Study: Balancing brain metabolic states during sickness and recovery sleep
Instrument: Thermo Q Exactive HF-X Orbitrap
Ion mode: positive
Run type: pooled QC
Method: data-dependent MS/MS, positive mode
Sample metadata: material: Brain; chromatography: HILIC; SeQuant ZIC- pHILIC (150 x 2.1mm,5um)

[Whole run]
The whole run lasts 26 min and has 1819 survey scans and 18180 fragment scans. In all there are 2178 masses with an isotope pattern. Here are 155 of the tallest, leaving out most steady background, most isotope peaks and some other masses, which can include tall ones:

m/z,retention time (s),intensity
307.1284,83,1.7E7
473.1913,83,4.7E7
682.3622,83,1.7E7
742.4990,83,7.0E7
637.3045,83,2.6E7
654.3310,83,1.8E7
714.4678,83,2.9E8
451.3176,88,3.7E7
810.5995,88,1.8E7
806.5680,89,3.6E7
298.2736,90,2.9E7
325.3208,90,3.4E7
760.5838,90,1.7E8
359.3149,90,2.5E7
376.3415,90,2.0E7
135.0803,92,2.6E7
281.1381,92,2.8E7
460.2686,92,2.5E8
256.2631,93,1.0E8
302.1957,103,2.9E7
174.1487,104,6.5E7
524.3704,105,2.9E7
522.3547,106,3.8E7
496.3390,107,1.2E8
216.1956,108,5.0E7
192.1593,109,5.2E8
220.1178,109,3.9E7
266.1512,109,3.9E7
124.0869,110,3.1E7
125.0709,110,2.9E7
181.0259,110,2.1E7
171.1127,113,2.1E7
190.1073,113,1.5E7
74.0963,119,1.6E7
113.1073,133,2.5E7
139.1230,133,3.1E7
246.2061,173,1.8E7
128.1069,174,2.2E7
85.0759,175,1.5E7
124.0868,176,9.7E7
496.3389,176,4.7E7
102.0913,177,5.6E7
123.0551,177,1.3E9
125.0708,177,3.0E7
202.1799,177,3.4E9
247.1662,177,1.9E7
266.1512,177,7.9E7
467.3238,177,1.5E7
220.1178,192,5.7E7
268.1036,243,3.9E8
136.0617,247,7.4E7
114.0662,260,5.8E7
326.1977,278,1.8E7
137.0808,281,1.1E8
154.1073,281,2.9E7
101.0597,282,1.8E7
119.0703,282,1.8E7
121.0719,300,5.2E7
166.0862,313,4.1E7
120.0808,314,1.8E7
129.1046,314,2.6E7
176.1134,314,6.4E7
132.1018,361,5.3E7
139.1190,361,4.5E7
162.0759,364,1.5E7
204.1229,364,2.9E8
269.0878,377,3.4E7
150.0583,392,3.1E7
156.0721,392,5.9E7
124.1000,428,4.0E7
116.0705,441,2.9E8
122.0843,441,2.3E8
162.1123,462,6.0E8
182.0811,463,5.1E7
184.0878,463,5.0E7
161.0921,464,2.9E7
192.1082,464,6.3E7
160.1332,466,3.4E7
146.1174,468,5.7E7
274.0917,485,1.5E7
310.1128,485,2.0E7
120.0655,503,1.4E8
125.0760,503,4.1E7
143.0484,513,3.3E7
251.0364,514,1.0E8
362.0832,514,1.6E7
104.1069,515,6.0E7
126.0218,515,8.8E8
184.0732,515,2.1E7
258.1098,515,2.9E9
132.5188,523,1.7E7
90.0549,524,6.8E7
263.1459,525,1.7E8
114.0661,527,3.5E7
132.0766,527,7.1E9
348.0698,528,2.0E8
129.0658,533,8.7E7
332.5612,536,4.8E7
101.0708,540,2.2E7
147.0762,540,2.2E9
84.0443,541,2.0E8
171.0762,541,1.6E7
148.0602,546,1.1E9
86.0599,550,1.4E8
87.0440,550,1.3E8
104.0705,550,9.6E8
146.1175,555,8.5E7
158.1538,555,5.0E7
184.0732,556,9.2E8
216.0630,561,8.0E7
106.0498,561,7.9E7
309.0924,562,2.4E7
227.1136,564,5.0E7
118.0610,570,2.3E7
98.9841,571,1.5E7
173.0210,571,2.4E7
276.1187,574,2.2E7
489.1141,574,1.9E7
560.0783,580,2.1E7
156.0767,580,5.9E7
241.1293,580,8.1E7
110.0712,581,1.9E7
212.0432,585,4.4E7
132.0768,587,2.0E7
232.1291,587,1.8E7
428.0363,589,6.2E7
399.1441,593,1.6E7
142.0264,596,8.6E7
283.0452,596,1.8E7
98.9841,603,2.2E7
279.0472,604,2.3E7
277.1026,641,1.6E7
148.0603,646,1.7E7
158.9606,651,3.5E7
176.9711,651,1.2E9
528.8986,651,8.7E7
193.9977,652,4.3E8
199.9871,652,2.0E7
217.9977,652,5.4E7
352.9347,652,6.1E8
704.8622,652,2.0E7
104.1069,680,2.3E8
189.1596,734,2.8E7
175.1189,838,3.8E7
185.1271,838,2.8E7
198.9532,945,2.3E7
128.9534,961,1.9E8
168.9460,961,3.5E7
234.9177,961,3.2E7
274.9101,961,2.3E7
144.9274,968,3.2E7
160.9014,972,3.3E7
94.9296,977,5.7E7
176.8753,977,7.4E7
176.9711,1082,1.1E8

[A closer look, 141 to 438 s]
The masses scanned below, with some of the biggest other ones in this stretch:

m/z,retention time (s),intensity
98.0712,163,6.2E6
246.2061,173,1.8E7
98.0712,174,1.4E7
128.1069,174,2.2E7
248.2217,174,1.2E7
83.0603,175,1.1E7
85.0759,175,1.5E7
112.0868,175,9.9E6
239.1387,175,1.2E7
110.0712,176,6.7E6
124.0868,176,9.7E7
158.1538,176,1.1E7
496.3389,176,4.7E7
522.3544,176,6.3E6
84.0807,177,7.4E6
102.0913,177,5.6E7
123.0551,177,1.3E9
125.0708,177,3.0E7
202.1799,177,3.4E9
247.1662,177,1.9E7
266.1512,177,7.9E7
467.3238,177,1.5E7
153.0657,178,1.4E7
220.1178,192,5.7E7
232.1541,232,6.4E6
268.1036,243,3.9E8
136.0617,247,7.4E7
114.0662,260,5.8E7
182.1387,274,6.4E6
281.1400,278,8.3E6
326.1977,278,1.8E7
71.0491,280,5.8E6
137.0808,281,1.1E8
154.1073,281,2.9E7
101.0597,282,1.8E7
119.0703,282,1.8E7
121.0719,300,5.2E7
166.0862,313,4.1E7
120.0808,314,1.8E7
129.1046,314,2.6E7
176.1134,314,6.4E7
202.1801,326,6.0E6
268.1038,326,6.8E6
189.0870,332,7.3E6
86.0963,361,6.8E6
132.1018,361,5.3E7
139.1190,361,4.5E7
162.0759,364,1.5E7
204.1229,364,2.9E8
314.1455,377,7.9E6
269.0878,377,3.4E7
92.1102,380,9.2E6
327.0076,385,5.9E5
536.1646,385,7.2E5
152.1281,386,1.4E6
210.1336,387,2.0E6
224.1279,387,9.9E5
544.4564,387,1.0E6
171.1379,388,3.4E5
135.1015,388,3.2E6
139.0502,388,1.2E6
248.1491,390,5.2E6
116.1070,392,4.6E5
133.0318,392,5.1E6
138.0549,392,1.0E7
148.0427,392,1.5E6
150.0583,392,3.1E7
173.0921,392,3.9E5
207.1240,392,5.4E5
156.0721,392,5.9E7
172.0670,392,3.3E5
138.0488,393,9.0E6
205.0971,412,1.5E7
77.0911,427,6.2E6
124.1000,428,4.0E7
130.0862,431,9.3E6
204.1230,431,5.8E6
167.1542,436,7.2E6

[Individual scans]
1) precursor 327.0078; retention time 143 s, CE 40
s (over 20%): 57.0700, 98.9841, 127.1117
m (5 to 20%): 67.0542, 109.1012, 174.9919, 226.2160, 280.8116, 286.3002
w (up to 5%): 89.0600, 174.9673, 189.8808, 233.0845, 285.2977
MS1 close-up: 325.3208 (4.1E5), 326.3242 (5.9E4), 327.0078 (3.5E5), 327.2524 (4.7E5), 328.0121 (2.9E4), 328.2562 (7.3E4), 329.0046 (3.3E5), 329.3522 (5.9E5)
Tentative composition C9H19Cl3O4P+. (p = 0.62) The spectrum may be mixed.
Peak assignments:
127.1117: C8H15O+
109.1012: C8H13+
67.0542: C5H7+
57.0700: C4H9+

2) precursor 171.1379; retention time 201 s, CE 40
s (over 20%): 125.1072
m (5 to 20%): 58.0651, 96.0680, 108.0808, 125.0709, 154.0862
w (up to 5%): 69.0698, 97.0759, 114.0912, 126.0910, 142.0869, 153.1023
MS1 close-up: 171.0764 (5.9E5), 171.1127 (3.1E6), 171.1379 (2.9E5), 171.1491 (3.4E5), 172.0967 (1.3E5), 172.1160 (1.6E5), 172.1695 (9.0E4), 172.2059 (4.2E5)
Tentative composition C10H19O2+. The spectrum may be mixed.

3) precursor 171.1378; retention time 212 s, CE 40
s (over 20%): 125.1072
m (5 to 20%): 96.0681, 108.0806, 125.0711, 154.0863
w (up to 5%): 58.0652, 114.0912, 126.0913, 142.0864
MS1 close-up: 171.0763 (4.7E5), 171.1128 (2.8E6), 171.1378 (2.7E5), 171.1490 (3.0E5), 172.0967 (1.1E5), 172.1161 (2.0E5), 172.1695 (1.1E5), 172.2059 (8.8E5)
Tentative composition C10H19O2+. The spectrum may be mixed.

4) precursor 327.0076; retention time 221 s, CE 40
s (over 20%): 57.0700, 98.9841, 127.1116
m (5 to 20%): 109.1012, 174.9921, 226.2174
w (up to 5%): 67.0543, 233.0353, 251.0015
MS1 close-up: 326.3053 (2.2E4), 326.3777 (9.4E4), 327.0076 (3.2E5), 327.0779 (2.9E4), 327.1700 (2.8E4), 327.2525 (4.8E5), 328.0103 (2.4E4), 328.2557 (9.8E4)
Tentative composition C9H19Cl3O4P+. (p = 0.62) The spectrum may be mixed.
Peak assignments:
127.1116: C8H15O+
109.1012: C8H13+
67.0543: C5H7+
57.0700: C4H9+

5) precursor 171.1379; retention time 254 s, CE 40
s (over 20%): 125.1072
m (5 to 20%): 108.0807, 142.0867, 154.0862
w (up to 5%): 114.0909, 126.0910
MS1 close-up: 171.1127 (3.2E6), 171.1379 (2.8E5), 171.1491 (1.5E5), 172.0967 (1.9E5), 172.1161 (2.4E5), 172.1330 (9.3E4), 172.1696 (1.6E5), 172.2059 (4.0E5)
Tentative composition C10H19O2+. The spectrum may be mixed.

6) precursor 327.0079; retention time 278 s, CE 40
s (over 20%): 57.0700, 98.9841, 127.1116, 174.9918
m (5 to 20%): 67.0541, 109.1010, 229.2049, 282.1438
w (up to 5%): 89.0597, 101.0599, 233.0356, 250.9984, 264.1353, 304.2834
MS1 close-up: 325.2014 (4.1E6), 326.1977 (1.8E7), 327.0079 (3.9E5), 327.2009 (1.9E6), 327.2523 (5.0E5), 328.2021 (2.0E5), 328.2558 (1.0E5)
Tentative composition C9H19Cl3O4P+. (p = 0.62) The spectrum may be mixed.
Peak assignments:
127.1116: C8H15O+
109.1010: C8H13+
67.0541: C5H7+
57.0700: C4H9+

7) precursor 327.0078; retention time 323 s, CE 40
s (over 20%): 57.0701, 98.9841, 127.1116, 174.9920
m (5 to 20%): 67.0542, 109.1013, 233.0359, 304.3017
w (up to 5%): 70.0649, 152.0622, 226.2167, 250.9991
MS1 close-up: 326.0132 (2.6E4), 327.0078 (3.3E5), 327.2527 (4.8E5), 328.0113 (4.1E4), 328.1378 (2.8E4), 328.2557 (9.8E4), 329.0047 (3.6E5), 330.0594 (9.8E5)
Tentative composition C9H19Cl3O4P+. (p = 0.62) The spectrum may be mixed.
Peak assignments:
250.9991: C6H14Cl2O4P+ loss of C3H5Cl
127.1116: C8H15O+
109.1013: C8H13+
67.0542: C5H7+
57.0701: C4H9+

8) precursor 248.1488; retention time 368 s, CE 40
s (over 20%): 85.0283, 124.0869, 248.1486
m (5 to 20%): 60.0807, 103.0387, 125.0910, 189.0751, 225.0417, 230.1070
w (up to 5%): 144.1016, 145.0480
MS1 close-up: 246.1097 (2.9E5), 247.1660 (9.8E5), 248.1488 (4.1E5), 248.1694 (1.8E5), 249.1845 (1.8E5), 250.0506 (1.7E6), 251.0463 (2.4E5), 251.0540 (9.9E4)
Level 3: CAR 4:0;O | C11H21NO5 | [M+H]+. Only the carbons, unsaturation and extra oxygens of the chain are known.
Peak assignments:
248.1486: C11H22NO5+ precursor
189.0751: C8H13O5+ loss of C3H9N
144.1016: C7H14NO2+ loss of C4H8O3
103.0387: C4H7O3+ loss of C7H15NO2
85.0283: C4H5O2+ loss of C7H17NO3
60.0807: C3H10N+ loss of C8H12O5

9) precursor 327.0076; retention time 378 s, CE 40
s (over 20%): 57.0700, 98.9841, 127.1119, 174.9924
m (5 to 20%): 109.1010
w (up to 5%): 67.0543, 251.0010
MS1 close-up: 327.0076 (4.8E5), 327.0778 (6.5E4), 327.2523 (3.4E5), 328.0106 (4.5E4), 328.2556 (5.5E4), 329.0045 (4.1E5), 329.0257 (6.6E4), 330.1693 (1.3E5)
Ion formula C9H19Cl3O4P+; adduct and structure open. (p = 0.98).
Possible structures for C9H18Cl3O4P [M+H]+ (probability):
Tris(1-chloro-2-propyl)phosphate, CC(CCl)OP(=O)(OC(C)CCl)OC(C)CCl 28%
bis(1-chloropropan-2-yl) 2-chloropropyl phosphate, CC(Cl)COP(=O)(OC(C)CCl)OC(C)CCl 5%
Tris(2-chloropropyl) phosphate, CC(Cl)COP(=O)(OCC(C)Cl)OCC(C)Cl 4%
none of these 63%
Peak assignments:
127.1119: C8H15O+
109.1010: C8H13+
67.0543: C5H7+
57.0700: C4H9+

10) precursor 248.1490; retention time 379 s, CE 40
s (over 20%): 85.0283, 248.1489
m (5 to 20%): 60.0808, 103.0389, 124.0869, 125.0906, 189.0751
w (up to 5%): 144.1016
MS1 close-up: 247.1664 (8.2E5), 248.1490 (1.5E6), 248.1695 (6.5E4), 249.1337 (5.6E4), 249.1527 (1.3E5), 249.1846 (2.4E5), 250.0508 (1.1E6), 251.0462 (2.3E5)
C11H21NO5, seen as [M+H]+: CAR 4:0;O. The places of the oxygens and of any double bond are not determined. Belongs to acylcarnitine.
Peak assignments:
248.1489: C11H22NO5+ precursor
189.0751: C8H13O5+ loss of C3H9N
144.1016: C7H14NO2+ loss of C4H8O3
103.0389: C4H7O3+ loss of C7H15NO2
85.0283: C4H5O2+ loss of C7H17NO3
60.0808: C3H10N+ loss of C8H12O5

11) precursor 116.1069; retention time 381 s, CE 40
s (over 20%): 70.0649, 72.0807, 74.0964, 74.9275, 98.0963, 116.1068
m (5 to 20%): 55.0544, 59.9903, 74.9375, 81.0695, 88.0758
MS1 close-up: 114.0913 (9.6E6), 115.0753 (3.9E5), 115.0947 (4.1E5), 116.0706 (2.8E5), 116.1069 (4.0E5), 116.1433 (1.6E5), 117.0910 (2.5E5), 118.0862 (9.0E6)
Ion formula C6H14NO+; adduct and structure open. (p = 1.00).
Peak assignments:
116.1068: C6H14NO+ precursor
98.0963: C6H12N+ loss of H2O
88.0758: C4H10NO+ loss of C2H4
81.0695: C6H9+ loss of H2O + NH3
74.0964: C4H12N+ loss of C2H2O
72.0807: C4H10N+ loss of C2H4O
70.0649: C4H8N+ loss of C2H6O
55.0544: C4H7+ loss of C2H7NO

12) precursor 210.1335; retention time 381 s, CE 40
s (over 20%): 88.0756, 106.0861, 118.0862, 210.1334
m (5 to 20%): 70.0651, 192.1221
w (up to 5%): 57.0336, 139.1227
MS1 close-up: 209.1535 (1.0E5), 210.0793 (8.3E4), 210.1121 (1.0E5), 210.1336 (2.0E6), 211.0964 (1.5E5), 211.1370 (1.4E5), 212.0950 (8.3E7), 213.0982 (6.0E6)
Ion formula C8H20NO5+; adduct and structure open. (p = 1.00).
Peak assignments:
210.1334: C8H20NO5+ precursor
192.1221: C8H18NO4+ loss of H2O
118.0862: C5H12NO2+ loss of C3H8O3
106.0861: C4H12NO2+ loss of C4H8O3
88.0756: C4H10NO+ loss of C4H10O4
70.0651: C4H8N+

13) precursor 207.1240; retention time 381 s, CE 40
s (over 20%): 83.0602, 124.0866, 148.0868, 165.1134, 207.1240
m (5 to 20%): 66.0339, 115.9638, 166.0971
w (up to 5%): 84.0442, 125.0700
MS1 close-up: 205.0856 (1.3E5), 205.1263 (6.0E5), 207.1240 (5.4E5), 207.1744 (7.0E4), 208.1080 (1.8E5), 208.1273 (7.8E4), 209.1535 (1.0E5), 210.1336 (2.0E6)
Ion formula C10H15N4O+; adduct and structure open. (p = 0.95).
Peak assignments:
207.1240: C10H15N4O+ precursor
166.0971: C8H12N3O+ loss of C2H3N
165.1134: C8H13N4+ loss of C2H2O
148.0868: C8H10N3+ loss of C2H5NO
124.0866: C6H10N3+ loss of C4H5NO
84.0442: C4H6NO+ loss of C6H9N3
83.0602: C4H7N2+ loss of C6H8N2O
66.0339: C4H4N+ loss of C6H11N3O

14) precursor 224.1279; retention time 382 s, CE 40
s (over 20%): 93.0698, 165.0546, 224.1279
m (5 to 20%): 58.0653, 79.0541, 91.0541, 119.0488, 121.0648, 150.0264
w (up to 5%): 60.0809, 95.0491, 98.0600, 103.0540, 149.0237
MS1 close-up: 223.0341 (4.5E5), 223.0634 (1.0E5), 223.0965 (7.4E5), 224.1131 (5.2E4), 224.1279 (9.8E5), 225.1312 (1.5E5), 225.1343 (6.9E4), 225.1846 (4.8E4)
Ion formula C12H18NO3+; adduct and structure open. (p = 1.00).
Possible structures for C12H18NO3 [M]+ (probability):
tyrosine betaine, C[N+](C)(C)C(Cc1ccc(O)cc1)C(=O)O 10%
C[N+](C)(C)CC(OC(=O)O)c1ccccc1 (in silico) 5%
none of these 85%
Peak assignments:
224.1279: C12H18NO3+ precursor
165.0546: C9H9O3+ loss of C3H9N
121.0648: C8H9O+ loss of C4H9NO2
119.0488: C8H7O+ loss of C4H11NO2
103.0540: C8H7+ loss of C4H11NO3
98.0600: C5H8NO+ loss of C7H10O2
95.0491: C6H7O+ loss of C6H11NO2
93.0698: C7H9+ loss of C5H9NO3
91.0541: C7H7+ loss of C5H11NO3
79.0541: C6H7+ loss of C6H11NO3
60.0809: C3H10N+ loss of C9H8O3
58.0653: C3H8N+ loss of C9H10O3

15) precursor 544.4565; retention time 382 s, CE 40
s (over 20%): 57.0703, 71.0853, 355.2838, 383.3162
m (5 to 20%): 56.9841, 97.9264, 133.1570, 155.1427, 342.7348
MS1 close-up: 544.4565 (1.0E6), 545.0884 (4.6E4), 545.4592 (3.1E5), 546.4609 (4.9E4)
Ion C31H62NO6+, likely [M+NH4]+ of C31H58O6; structure open. (p = 0.97). Likely class: Glycerolipids.
Peak assignments:
383.3162: C23H43O4+ loss of C8H19NO2
355.2838: C21H39O4+ loss of C10H23NO2
155.1427: C10H19O+
71.0853: C5H11+
57.0703: C4H9+

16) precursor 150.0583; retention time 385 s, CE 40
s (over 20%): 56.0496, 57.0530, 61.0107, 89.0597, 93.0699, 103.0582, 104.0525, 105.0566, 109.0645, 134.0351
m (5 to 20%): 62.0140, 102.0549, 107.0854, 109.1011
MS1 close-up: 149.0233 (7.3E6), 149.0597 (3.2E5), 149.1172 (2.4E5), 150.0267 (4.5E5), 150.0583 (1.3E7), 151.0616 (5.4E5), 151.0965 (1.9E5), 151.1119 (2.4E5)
Ion formula C5H12NO2S+; adduct and structure open. Much of the strong signal is not assigned to this ion.

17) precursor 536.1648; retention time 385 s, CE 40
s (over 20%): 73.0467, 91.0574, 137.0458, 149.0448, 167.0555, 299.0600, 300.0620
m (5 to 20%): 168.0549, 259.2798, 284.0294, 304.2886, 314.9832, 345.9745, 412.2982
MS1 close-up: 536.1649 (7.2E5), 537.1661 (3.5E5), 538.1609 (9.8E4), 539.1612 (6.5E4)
Likely siloxane background ion. This scan alone may not settle the call. (p = 0.93)

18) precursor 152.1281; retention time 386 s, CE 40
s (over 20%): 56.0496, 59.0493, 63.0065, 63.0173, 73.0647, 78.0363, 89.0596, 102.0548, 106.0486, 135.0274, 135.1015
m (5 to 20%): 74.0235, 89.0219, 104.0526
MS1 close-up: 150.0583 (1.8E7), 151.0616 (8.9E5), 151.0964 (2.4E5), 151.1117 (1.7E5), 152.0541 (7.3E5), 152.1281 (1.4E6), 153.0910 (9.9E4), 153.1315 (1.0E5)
Ion formula C6H18NO3+; adduct and structure open.

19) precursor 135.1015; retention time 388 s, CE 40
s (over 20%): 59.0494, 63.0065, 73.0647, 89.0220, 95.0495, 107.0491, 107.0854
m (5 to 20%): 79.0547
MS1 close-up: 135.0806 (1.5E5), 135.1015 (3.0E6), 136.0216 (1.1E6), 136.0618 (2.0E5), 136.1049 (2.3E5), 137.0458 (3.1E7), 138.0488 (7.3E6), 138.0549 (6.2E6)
Ion C6H15O3+, likely [M+H]+ of C6H14O3; structure open.

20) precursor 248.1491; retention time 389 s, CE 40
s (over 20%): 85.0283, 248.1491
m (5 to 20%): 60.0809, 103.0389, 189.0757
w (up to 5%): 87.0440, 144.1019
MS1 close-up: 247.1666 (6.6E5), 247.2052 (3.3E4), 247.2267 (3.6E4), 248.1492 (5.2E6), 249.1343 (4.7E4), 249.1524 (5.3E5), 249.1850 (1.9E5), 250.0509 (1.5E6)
[M+H]+ of CAR 4:0;O, C11H21NO5; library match, given at the level the spectrum supports. Compound class: acylcarnitine.
Peak assignments:
248.1491: C11H22NO5+ precursor
189.0757: C8H13O5+ loss of C3H9N
144.1019: C7H14NO2+ loss of C4H8O3
103.0389: C4H7O3+ loss of C7H15NO2
85.0283: C4H5O2+ loss of C7H17NO3
60.0809: C3H10N+ loss of C8H12O5

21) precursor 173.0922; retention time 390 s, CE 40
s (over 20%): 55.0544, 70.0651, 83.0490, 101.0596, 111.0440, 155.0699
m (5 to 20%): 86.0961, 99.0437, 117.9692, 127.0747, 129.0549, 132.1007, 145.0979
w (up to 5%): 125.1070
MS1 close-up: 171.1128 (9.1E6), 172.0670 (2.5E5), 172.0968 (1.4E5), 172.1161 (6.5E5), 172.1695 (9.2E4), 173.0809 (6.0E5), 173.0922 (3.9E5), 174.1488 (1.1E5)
Ion C7H13N2O3+, likely [M+H]+ of C7H12N2O3; structure open. (p = 0.85) Likely class: Carboxylic acids and derivatives. The spectrum may be mixed.
Peak assignments:
145.0979: C6H13N2O2+ loss of CO
129.0549: C6H9O3+ loss of CH4N2
111.0440: C6H7O2+ loss of CH6N2O
101.0596: C5H9O2+ loss of C2H4N2O
99.0437: C5H7O2+ loss of C2H6N2O
86.0961: C5H12N+ loss of C2HNO3
83.0490: C5H7O+ loss of C2H6N2O2
70.0651: C4H8N+ loss of C3H5NO3
55.0544: C4H7+ loss of C3H6N2O3

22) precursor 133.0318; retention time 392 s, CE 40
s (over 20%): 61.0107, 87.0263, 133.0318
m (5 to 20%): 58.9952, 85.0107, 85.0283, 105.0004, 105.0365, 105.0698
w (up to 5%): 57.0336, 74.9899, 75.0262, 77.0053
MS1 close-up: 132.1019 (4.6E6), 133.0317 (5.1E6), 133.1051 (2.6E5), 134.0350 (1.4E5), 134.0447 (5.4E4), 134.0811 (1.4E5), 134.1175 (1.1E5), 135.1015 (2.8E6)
Ion formula C5H9O2S+; adduct and structure open. (p = 1.00).
Peak assignments:
133.0318: C5H9O2S+ precursor
105.0365: C4H9OS+ loss of CO
105.0004: C3H5O2S+ loss of C2H4
87.0263: C4H7S+ loss of CH2O2
85.0283: C4H5O2+ loss of CH4S
85.0107: C4H5S+ loss of CH4O2
77.0053: C2H5OS+ loss of C3H4O
74.9899: C2H3OS+ loss of C3H6O
61.0107: C2H5S+ loss of C3H4O2
58.9952: C2H3S+ loss of C3H6O2
57.0336: C3H5O+ loss of C2H4OS

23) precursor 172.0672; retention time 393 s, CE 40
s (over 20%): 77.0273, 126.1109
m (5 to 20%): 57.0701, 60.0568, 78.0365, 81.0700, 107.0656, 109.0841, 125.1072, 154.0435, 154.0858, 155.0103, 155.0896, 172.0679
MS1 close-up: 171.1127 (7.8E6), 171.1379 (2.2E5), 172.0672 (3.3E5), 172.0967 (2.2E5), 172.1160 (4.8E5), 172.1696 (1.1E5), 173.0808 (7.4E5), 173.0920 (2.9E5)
Formula: undetermined. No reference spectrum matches. The spectrum may be mixed.

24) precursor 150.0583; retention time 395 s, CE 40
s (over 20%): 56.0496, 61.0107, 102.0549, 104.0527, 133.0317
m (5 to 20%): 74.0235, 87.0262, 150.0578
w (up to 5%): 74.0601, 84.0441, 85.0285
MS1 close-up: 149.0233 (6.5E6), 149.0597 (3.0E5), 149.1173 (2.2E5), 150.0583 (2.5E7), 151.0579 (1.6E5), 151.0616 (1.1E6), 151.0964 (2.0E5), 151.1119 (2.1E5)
C5H11NO2S, seen as [M+H]+. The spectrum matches Methionine, CSCCC(N)C(=O)O (MSI level 2). Stereochemistry is not determined. Class: Organic acids and derivatives > Carboxylic acids and derivatives.
Peak assignments:
150.0578: C5H12NO2S+ precursor
133.0317: C5H9O2S+ loss of NH3
104.0527: C4H10NS+ loss of CH2O2
102.0549: C4H8NO2+ loss of CH4S
87.0262: C4H7S+ loss of CH5NO2
85.0285: C4H5O2+
84.0441: C4H6NO+
74.0601: C3H8NO+ loss of C2H4OS
74.0235: C2H4NO2+ loss of C3H8S
61.0107: C2H5S+ loss of C3H7NO2
56.0496: C3H6N+ loss of C2H6O2S

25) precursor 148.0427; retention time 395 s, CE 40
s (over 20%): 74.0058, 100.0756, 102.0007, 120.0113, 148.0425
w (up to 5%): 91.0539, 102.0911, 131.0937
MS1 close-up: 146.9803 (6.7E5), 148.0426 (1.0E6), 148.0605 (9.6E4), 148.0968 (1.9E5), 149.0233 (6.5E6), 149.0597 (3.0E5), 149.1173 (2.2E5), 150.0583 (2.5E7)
Ion formula C5H10NO2S+; adduct and structure open. (p = 0.99). Likely class: Carboxylic acids and derivatives.
Peak assignments:
148.0425: C5H10NO2S+ precursor
120.0113: C3H6NO2S+ loss of C2H4
102.0007: C3H4NOS+ loss of C2H6O
100.0756: C5H10NO+ loss of OS
74.0058: C2H4NS+ loss of C3H6O2

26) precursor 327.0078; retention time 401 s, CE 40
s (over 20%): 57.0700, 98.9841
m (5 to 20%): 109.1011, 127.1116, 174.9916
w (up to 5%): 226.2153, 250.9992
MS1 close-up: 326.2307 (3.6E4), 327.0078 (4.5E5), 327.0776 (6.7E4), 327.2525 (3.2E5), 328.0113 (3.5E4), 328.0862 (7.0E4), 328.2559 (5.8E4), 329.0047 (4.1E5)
Tentative composition C9H19Cl3O4P+. (p = 0.80).
Possible structures for C9H18Cl3O4P [M+H]+ (probability):
Tris(2-chloropropyl) phosphate, CC(Cl)COP(=O)(OCC(C)Cl)OCC(C)Cl 18%
Tris(1-chloro-2-propyl)phosphate, CC(CCl)OP(=O)(OC(C)CCl)OC(C)CCl 17%
bis(1-chloropropan-2-yl) 2-chloropropyl phosphate, CC(Cl)COP(=O)(OC(C)CCl)OC(C)CCl 6%
1-chloropropan-2-yl bis(2-chloropropyl) phosphate, CC(Cl)COP(=O)(OCC(C)Cl)OC(C)CCl 4%
Tris(3-chloropropyl) phosphate, O=P(OCCCCl)(OCCCCl)OCCCCl 4%
none of these 51%
Peak assignments:
127.1116: C8H15O+
109.1011: C8H13+
57.0700: C4H9+

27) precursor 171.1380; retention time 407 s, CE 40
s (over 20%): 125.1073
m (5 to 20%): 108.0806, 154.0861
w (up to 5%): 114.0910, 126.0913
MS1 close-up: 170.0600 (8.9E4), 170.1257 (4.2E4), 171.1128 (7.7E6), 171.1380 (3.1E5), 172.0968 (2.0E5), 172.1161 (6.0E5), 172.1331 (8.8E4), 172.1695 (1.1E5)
Tentative composition C10H19O2+. The spectrum may be mixed.

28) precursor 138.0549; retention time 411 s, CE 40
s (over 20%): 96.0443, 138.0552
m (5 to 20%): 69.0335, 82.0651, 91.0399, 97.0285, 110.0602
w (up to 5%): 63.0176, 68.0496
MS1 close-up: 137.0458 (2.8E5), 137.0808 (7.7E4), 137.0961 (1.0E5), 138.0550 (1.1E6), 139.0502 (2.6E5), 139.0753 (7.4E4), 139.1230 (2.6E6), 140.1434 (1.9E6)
Ion formula C7H8NO2+; adduct and structure open. May be an in-source fragment. (p = 1.00).
Peak assignments:
138.0552: C7H8NO2+ precursor
110.0602: C6H8NO+ loss of CO
97.0285: C5H5O2+ loss of C2H3N
96.0443: C5H6NO+ loss of C2H2O
82.0651: C5H8N+ loss of C2O2
69.0335: C4H5O+ loss of C3H3NO

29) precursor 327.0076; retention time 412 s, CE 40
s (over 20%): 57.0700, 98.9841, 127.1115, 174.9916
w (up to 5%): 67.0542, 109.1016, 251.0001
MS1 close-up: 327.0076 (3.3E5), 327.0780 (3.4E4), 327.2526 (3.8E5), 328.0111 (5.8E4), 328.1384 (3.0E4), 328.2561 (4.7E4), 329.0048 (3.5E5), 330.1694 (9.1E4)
Ion formula C9H19Cl3O4P+; adduct and structure open. (p = 0.98). Likely class: Organic phosphoric acids and derivatives.
Possible structures for C9H18Cl3O4P [M+H]+ (probability):
Tris(1-chloro-2-propyl)phosphate, CC(CCl)OP(=O)(OC(C)CCl)OC(C)CCl 28%
bis(1-chloropropan-2-yl) 2-chloropropyl phosphate, CC(Cl)COP(=O)(OC(C)CCl)OC(C)CCl 5%
Tris(2-chloropropyl) phosphate, CC(Cl)COP(=O)(OCC(C)Cl)OCC(C)Cl 4%
none of these 63%
Peak assignments:
127.1115: C8H15O+
67.0542: C5H7+
57.0700: C4H9+

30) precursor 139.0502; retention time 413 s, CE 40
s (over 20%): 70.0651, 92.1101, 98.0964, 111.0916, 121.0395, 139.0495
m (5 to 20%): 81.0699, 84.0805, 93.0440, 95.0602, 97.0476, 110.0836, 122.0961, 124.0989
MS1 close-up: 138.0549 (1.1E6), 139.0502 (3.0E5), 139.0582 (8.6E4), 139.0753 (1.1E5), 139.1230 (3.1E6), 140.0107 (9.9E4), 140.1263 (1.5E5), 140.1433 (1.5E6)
Ion C6H7N2O2+, likely [M+H]+ of C6H6N2O2; structure open. The spectrum may be mixed.

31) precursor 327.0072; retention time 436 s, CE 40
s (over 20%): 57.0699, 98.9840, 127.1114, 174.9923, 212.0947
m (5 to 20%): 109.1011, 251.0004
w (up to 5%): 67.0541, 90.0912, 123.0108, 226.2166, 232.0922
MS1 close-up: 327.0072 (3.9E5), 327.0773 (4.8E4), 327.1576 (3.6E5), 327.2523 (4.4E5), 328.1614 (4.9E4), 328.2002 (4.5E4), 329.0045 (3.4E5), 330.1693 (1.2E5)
Tentative composition C9H19Cl3O4P+. (p = 0.62) The spectrum may be mixed.
Peak assignments:
127.1114: C8H15O+
109.1011: C8H13+
57.0699: C4H9+

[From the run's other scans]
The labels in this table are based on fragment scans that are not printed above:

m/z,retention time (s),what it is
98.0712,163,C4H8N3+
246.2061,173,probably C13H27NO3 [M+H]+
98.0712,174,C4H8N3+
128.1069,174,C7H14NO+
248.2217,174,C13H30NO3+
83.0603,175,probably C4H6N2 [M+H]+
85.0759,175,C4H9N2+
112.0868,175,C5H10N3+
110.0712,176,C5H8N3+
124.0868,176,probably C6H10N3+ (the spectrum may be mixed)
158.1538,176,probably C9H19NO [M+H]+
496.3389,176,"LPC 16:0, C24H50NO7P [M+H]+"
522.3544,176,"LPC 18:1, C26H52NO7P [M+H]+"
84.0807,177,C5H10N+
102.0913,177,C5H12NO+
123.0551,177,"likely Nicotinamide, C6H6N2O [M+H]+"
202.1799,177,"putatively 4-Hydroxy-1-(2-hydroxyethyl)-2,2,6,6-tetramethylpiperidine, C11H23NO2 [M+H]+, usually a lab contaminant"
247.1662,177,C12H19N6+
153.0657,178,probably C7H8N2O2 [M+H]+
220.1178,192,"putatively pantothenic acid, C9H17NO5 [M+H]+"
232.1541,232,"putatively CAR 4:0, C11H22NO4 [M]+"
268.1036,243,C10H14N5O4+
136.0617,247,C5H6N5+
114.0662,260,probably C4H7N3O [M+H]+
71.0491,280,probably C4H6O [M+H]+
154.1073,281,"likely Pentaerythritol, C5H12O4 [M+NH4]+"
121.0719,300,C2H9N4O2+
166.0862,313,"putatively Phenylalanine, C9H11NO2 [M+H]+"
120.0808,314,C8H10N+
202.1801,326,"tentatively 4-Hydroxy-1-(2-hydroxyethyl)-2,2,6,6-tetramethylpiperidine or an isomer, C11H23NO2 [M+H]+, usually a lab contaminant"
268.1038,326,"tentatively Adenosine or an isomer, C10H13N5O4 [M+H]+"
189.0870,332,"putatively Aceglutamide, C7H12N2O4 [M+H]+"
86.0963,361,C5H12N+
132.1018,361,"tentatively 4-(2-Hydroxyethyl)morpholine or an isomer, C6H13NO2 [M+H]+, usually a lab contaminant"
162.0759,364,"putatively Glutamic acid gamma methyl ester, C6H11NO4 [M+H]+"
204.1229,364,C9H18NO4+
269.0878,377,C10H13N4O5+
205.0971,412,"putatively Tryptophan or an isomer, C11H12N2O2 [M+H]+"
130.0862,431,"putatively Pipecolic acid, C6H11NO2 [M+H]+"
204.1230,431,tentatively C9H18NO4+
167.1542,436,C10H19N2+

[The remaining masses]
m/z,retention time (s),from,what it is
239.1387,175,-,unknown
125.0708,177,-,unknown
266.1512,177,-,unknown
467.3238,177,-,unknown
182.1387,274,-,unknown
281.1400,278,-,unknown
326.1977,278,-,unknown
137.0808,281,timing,probably [M+H]+ of the molecule that gives 154.1073 (likely Pentaerythritol)
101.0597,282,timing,probably [M+H-2H2O]+ of the molecule that gives 154.1073 (likely Pentaerythritol)
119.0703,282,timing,probably [M+H-H2O]+ of the molecule that gives 154.1073 (likely Pentaerythritol)
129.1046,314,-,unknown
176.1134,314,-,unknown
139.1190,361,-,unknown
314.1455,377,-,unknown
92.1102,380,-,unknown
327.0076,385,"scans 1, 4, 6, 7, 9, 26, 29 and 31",tentatively C9H19Cl3O4P+ (the spectrum may be mixed)
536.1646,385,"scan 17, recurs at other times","probably a siloxane background ion (perhaps background, or a peak's tail)"
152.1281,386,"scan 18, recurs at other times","probably C6H18NO3+ (perhaps background, or a peak's tail)"
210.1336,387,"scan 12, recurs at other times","C8H20NO5+ (perhaps background, or a peak's tail)"
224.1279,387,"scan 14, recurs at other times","C12H18NO3+ (perhaps background, or a peak's tail)"
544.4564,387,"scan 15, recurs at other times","probably C31H58O6 [M+NH4]+ (perhaps background, or a peak's tail)"
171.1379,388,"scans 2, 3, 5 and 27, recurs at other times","tentatively C10H19O2+ (the spectrum may be mixed) (perhaps background, or a peak's tail)"
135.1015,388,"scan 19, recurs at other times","probably C6H14O3 [M+H]+ (perhaps background, or a peak's tail)"
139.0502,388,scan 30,probably C6H6N2O2 [M+H]+ (the spectrum may be mixed)
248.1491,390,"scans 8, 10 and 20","CAR 4:0;O, C11H21NO5 [M+H]+"
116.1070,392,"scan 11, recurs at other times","C6H14NO+ (perhaps background, or a peak's tail)"
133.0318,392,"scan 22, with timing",probably [M+H-NH3]+ of the molecule that gives 150.0583 (putatively Methionine)
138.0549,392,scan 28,C7H8NO2+
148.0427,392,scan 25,C5H10NO2S+
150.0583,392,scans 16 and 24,"putatively Methionine, C5H11NO2S [M+H]+"
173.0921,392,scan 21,probably C7H12N2O3 [M+H]+ (the spectrum may be mixed)
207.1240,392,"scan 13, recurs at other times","C10H15N4O+ (perhaps background, or a peak's tail)"
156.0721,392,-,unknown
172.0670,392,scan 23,unknown
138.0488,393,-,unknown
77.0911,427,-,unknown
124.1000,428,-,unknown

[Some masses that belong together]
- At 281 s, 4 masses probably come from one molecule, likely Pentaerythritol (C5H12O4): 154.1073 [M+NH4]+, 137.0808 [M+H]+, 119.0703 [M+H-H2O]+ and 101.0597 [M+H-2H2O]+.
- At 392 s, 2 masses probably come from one molecule, putatively Methionine (C5H11NO2S): 150.0583 [M+H]+ and 133.0318 [M+H-NH3]+.